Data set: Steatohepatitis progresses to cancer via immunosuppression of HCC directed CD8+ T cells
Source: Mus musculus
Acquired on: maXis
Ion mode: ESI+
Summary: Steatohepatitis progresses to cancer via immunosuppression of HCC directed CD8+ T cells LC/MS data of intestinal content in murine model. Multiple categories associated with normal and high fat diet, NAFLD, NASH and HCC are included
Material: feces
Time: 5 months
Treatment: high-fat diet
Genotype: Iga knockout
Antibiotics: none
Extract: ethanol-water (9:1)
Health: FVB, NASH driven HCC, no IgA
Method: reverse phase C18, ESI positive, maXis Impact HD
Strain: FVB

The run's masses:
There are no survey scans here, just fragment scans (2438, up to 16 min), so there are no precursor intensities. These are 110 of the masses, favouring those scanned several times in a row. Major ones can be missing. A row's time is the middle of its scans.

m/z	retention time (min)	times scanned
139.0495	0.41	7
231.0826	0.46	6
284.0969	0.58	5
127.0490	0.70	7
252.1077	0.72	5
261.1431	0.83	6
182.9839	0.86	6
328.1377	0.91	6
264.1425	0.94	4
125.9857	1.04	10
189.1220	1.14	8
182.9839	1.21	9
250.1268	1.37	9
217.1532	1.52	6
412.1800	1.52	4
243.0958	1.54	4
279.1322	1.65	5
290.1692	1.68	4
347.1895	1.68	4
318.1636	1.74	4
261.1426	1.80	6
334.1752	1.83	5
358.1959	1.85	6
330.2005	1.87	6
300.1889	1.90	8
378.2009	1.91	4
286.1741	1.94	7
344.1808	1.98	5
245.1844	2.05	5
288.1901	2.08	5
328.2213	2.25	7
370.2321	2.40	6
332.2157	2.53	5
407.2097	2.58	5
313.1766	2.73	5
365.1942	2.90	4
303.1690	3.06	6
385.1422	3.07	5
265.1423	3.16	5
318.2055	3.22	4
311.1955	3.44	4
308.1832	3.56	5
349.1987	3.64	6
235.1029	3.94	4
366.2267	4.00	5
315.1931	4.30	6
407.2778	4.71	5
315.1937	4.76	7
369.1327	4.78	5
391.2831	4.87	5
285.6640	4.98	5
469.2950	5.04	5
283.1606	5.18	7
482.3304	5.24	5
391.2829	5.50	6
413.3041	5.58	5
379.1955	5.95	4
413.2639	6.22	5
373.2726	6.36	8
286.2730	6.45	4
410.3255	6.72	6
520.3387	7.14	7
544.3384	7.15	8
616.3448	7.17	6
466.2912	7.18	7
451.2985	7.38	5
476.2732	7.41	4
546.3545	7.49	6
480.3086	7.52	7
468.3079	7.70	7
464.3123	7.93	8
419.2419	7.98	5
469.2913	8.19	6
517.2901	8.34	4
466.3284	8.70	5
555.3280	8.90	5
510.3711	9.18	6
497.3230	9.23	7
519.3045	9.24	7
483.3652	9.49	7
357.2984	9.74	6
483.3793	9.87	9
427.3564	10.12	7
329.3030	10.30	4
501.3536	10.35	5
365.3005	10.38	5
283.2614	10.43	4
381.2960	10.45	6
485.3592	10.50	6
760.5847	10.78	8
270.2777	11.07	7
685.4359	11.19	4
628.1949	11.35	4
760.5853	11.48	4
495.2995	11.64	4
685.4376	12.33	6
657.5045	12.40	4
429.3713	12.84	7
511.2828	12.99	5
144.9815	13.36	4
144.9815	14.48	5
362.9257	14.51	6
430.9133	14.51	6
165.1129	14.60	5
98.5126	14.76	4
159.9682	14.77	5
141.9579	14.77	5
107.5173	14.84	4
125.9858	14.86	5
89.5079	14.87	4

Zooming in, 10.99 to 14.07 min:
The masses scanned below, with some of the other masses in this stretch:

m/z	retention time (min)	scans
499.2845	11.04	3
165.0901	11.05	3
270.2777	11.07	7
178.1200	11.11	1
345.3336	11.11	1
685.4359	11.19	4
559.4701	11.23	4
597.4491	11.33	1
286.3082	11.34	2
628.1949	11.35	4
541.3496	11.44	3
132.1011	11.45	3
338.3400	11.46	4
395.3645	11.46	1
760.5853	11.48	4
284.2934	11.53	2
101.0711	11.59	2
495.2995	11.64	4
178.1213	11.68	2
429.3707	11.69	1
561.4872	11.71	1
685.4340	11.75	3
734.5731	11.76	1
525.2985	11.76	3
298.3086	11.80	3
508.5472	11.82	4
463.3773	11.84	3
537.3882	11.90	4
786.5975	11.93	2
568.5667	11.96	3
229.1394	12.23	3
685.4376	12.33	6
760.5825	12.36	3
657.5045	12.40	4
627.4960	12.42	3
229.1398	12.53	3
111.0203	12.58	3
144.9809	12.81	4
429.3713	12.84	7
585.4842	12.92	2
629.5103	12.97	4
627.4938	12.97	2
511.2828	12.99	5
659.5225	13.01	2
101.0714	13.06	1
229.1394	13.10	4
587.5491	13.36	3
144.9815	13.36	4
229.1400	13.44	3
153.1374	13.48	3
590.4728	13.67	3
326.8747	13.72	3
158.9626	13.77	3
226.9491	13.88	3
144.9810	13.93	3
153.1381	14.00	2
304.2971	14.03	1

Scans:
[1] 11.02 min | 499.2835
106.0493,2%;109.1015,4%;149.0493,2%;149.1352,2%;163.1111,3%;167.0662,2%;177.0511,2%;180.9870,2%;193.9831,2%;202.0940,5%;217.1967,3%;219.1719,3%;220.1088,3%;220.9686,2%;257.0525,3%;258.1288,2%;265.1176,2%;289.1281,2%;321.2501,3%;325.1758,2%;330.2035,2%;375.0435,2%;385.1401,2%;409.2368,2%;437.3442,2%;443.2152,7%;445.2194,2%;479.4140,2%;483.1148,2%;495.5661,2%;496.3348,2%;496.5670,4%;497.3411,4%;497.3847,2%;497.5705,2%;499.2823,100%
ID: By mass alone: 109.1015 C8H13+, 106.0493 C3H8NO3+.

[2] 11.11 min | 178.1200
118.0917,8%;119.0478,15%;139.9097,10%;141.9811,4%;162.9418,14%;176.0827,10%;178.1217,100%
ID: Ion formula C11H16NO+; adduct and structure open. A better scan would help confirm this.

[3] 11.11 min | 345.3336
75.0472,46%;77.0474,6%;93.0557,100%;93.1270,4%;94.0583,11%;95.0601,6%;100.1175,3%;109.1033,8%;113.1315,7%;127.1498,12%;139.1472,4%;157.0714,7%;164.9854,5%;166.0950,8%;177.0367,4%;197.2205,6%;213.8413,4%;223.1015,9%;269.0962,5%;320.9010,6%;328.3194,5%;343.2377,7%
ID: Probably MG O-18:0, C21H44O3, as [M+H]+. A better scan would help confirm this.
Fragment ions: 93.0557: C3H9O3+; 113.1315: C8H17+; 139.1472: C10H19+

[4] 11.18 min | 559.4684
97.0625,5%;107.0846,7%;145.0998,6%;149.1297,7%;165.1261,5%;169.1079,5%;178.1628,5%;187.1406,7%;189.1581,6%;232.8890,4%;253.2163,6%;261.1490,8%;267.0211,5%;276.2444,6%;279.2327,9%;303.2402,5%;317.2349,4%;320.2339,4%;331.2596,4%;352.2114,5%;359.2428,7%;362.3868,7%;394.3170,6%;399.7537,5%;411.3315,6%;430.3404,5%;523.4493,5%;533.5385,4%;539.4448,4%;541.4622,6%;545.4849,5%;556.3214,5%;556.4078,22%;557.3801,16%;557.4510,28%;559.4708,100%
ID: Tentative composition C36H63O4+.

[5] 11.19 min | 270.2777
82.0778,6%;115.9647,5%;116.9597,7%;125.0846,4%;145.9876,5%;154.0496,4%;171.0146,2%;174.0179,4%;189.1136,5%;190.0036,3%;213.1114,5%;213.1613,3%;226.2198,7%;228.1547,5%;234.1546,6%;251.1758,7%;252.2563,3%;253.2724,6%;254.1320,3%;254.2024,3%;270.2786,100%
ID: Ion formula C17H36NO+; adduct and structure open. A better scan would help confirm this.

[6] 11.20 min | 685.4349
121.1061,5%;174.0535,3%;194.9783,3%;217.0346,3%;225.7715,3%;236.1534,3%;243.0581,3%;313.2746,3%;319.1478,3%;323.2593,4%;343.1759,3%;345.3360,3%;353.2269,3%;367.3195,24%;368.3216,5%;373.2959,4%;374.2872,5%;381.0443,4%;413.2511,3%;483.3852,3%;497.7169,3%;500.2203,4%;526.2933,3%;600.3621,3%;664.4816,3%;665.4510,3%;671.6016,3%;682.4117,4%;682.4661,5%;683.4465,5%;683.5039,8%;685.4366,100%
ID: Ion formula C42H63NaO4P+; adduct and structure open. This ion alone may not settle the call.

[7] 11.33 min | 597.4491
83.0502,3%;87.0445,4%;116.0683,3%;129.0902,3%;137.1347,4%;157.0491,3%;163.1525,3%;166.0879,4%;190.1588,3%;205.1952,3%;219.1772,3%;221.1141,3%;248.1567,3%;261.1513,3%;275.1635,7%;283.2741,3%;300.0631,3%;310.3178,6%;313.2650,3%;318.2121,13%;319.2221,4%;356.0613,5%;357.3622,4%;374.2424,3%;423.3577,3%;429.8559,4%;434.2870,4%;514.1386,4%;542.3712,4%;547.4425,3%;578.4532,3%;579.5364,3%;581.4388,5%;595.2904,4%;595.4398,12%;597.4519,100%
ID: Tentative composition C38H61O5+. A better scan would help confirm this.

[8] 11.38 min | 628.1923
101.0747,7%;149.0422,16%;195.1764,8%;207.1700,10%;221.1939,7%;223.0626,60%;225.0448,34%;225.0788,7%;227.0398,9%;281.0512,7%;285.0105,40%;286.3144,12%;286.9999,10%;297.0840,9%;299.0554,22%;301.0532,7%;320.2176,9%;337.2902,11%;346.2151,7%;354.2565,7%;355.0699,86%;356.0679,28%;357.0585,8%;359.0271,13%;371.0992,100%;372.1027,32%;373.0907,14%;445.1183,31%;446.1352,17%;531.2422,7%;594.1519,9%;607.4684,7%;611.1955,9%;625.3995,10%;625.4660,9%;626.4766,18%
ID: Reads as siloxane background ion. A better scan would help confirm this.

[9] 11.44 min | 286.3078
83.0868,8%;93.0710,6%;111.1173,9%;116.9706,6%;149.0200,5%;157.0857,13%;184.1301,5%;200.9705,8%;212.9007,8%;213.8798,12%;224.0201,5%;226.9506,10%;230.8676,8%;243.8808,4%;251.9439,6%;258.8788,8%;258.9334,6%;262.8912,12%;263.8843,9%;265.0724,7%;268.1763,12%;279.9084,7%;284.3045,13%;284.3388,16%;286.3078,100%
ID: Tentative composition C18H40NO+. A better scan would help confirm this.

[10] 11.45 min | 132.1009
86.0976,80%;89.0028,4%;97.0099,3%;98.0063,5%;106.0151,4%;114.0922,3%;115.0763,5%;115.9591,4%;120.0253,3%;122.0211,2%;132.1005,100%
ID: [M+H]+ of C6H13NO2; a weak lead is Leucine, CC(C)CC(N)C(=O)O or something close to it. Class: Carboxylic acids and derivatives.
Fragment ions: 86.0976: C5H12N+ (loss of CH2O2); 114.0922: C6H12NO+ (loss of H2O); 115.0763: C6H11O2+ (loss of NH3); 132.1005: precursor

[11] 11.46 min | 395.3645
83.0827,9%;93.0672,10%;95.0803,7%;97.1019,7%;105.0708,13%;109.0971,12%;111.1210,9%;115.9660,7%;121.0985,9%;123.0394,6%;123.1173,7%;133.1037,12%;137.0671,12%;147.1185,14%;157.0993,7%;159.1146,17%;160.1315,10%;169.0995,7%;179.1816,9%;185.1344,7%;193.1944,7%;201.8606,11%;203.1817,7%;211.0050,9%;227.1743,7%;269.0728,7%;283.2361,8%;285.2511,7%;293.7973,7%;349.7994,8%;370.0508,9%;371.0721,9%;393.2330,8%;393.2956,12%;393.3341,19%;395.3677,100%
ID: Tentative composition C29H47+. A better scan would help confirm this. Some main peaks are unassigned, so the spectrum may be mixed.

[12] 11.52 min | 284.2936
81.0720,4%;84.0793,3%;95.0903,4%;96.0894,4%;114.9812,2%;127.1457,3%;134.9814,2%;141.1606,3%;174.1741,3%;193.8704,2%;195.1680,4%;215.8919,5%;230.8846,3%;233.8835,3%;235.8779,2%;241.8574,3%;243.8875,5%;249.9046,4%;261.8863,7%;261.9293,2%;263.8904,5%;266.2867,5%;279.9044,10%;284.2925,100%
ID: Tentative composition C18H38NO+.

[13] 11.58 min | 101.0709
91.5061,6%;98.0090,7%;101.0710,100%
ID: Tentative composition C4H9N2O+. A better scan would help confirm this.

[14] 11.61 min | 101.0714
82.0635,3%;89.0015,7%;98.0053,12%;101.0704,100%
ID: Tentative composition C4H9N2O+. A better scan would help confirm this.

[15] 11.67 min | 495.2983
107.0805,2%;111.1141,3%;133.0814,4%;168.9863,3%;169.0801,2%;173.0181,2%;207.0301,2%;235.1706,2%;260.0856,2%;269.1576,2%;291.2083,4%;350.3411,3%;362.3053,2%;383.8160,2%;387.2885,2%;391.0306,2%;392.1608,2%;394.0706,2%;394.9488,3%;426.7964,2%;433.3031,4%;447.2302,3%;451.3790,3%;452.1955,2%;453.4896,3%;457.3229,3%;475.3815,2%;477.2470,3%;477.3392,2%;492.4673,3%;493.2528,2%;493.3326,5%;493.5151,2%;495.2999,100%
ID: Ion formula C29H45NaO3P+; adduct and structure open. This ion alone may not settle the call.

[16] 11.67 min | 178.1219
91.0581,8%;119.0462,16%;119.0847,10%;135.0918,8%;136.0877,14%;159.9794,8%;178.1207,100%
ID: Ion formula C11H16NO+; adduct and structure open. A better scan would help confirm this.

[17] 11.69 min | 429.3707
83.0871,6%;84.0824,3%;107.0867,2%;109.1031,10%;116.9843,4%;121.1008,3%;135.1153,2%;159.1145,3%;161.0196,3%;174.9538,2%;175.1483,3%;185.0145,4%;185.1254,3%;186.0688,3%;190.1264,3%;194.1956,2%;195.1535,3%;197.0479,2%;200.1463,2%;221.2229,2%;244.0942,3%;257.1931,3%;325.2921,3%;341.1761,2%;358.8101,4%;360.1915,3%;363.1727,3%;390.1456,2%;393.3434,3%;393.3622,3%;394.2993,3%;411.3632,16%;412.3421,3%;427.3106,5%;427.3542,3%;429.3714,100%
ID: Neutral losses: NH3 to 412.3421, H2O to 411.3632. By mass alone: 107.0867 C8H11+.

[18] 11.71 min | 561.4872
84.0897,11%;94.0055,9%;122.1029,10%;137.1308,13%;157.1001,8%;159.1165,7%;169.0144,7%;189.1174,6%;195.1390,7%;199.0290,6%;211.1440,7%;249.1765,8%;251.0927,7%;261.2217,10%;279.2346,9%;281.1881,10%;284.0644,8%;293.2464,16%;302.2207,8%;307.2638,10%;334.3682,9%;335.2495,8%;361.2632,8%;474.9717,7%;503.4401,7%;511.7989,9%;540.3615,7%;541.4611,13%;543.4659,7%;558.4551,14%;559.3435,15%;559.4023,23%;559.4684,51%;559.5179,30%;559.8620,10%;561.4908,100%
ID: Tentative composition C36H65O4+. A better scan would help confirm this.

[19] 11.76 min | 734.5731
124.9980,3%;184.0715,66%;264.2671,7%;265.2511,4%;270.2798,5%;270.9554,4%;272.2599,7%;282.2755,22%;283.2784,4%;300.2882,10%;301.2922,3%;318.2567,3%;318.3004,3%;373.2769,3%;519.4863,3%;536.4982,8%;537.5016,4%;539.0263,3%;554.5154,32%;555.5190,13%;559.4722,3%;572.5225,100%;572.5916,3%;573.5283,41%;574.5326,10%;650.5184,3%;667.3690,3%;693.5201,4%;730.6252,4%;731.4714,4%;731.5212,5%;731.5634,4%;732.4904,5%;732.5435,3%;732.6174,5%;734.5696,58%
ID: Neutral losses: C6H10O5 to 572.5225, C6H12O6 to 554.5154. Tentative formulas, best first: C47H76NO5+, score 0.09.

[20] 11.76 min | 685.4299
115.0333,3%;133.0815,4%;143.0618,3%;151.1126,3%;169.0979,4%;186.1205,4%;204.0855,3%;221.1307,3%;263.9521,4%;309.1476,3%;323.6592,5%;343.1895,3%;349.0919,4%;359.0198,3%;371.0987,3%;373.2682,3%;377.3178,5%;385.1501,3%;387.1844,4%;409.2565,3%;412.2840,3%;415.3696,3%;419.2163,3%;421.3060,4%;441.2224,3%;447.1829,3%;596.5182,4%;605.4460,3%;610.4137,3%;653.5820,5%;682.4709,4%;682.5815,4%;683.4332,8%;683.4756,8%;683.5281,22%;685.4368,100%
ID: Ion formula C42H63NaO4P+; adduct and structure open. This ion alone may not settle the call.

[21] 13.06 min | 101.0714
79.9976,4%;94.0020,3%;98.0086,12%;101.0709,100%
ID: Tentative composition C4H9N2O+. A better scan would help confirm this.

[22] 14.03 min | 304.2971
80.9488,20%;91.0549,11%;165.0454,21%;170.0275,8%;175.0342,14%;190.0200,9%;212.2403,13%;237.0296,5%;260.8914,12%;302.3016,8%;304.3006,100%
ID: Tentative composition C21H38N+.

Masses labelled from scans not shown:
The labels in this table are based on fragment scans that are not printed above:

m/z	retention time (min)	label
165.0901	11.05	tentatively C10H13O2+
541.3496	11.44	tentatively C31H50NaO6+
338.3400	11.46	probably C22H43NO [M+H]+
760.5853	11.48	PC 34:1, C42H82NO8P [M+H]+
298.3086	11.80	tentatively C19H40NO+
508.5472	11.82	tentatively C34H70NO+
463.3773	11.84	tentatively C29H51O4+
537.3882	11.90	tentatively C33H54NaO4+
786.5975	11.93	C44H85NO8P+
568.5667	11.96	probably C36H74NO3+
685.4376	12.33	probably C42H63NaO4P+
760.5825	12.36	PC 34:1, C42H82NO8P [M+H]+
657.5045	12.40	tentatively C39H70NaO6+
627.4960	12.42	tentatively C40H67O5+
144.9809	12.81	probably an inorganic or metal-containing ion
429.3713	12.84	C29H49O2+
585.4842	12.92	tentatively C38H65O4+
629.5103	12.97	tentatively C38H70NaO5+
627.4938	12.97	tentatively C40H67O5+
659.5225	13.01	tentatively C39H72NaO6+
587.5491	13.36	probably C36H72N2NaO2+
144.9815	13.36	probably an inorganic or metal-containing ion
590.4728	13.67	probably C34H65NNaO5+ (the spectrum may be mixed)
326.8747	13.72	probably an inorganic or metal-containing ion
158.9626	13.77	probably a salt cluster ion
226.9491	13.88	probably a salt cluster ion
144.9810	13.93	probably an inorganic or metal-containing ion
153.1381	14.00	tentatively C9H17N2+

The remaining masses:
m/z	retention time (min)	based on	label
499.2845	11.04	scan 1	unknown
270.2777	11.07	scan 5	probably C17H36NO+
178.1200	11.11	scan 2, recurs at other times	probably C11H16NO+ (perhaps background, or a peak's tail)
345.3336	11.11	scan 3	likely MG O-18:0, C21H44O3 [M+H]+
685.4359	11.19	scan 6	probably C42H63NaO4P+
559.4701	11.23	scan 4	tentatively C36H63O4+
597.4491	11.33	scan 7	tentatively C38H61O5+
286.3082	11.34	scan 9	tentatively C18H40NO+
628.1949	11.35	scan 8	probably a siloxane background ion
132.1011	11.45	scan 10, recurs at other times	tentatively Leucine or an isomer, C6H13NO2 [M+H]+ (perhaps background, or a peak's tail)
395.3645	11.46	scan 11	tentatively C29H47+ (the spectrum may be mixed)
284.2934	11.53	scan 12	tentatively C18H38NO+
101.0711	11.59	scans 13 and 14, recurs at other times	tentatively C4H9N2O+ (perhaps background, or a peak's tail)
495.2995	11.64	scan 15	probably C29H45NaO3P+
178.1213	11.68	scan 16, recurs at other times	probably C11H16NO+ (perhaps background, or a peak's tail)
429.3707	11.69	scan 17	unknown
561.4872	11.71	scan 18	tentatively C36H65O4+
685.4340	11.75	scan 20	probably C42H63NaO4P+
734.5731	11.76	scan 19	unknown
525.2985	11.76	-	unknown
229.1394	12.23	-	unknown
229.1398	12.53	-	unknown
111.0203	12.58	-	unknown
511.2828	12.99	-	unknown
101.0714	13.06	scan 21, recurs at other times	tentatively C4H9N2O+ (perhaps background, or a peak's tail)
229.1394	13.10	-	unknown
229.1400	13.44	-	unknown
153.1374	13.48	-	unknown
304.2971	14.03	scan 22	tentatively C21H38N+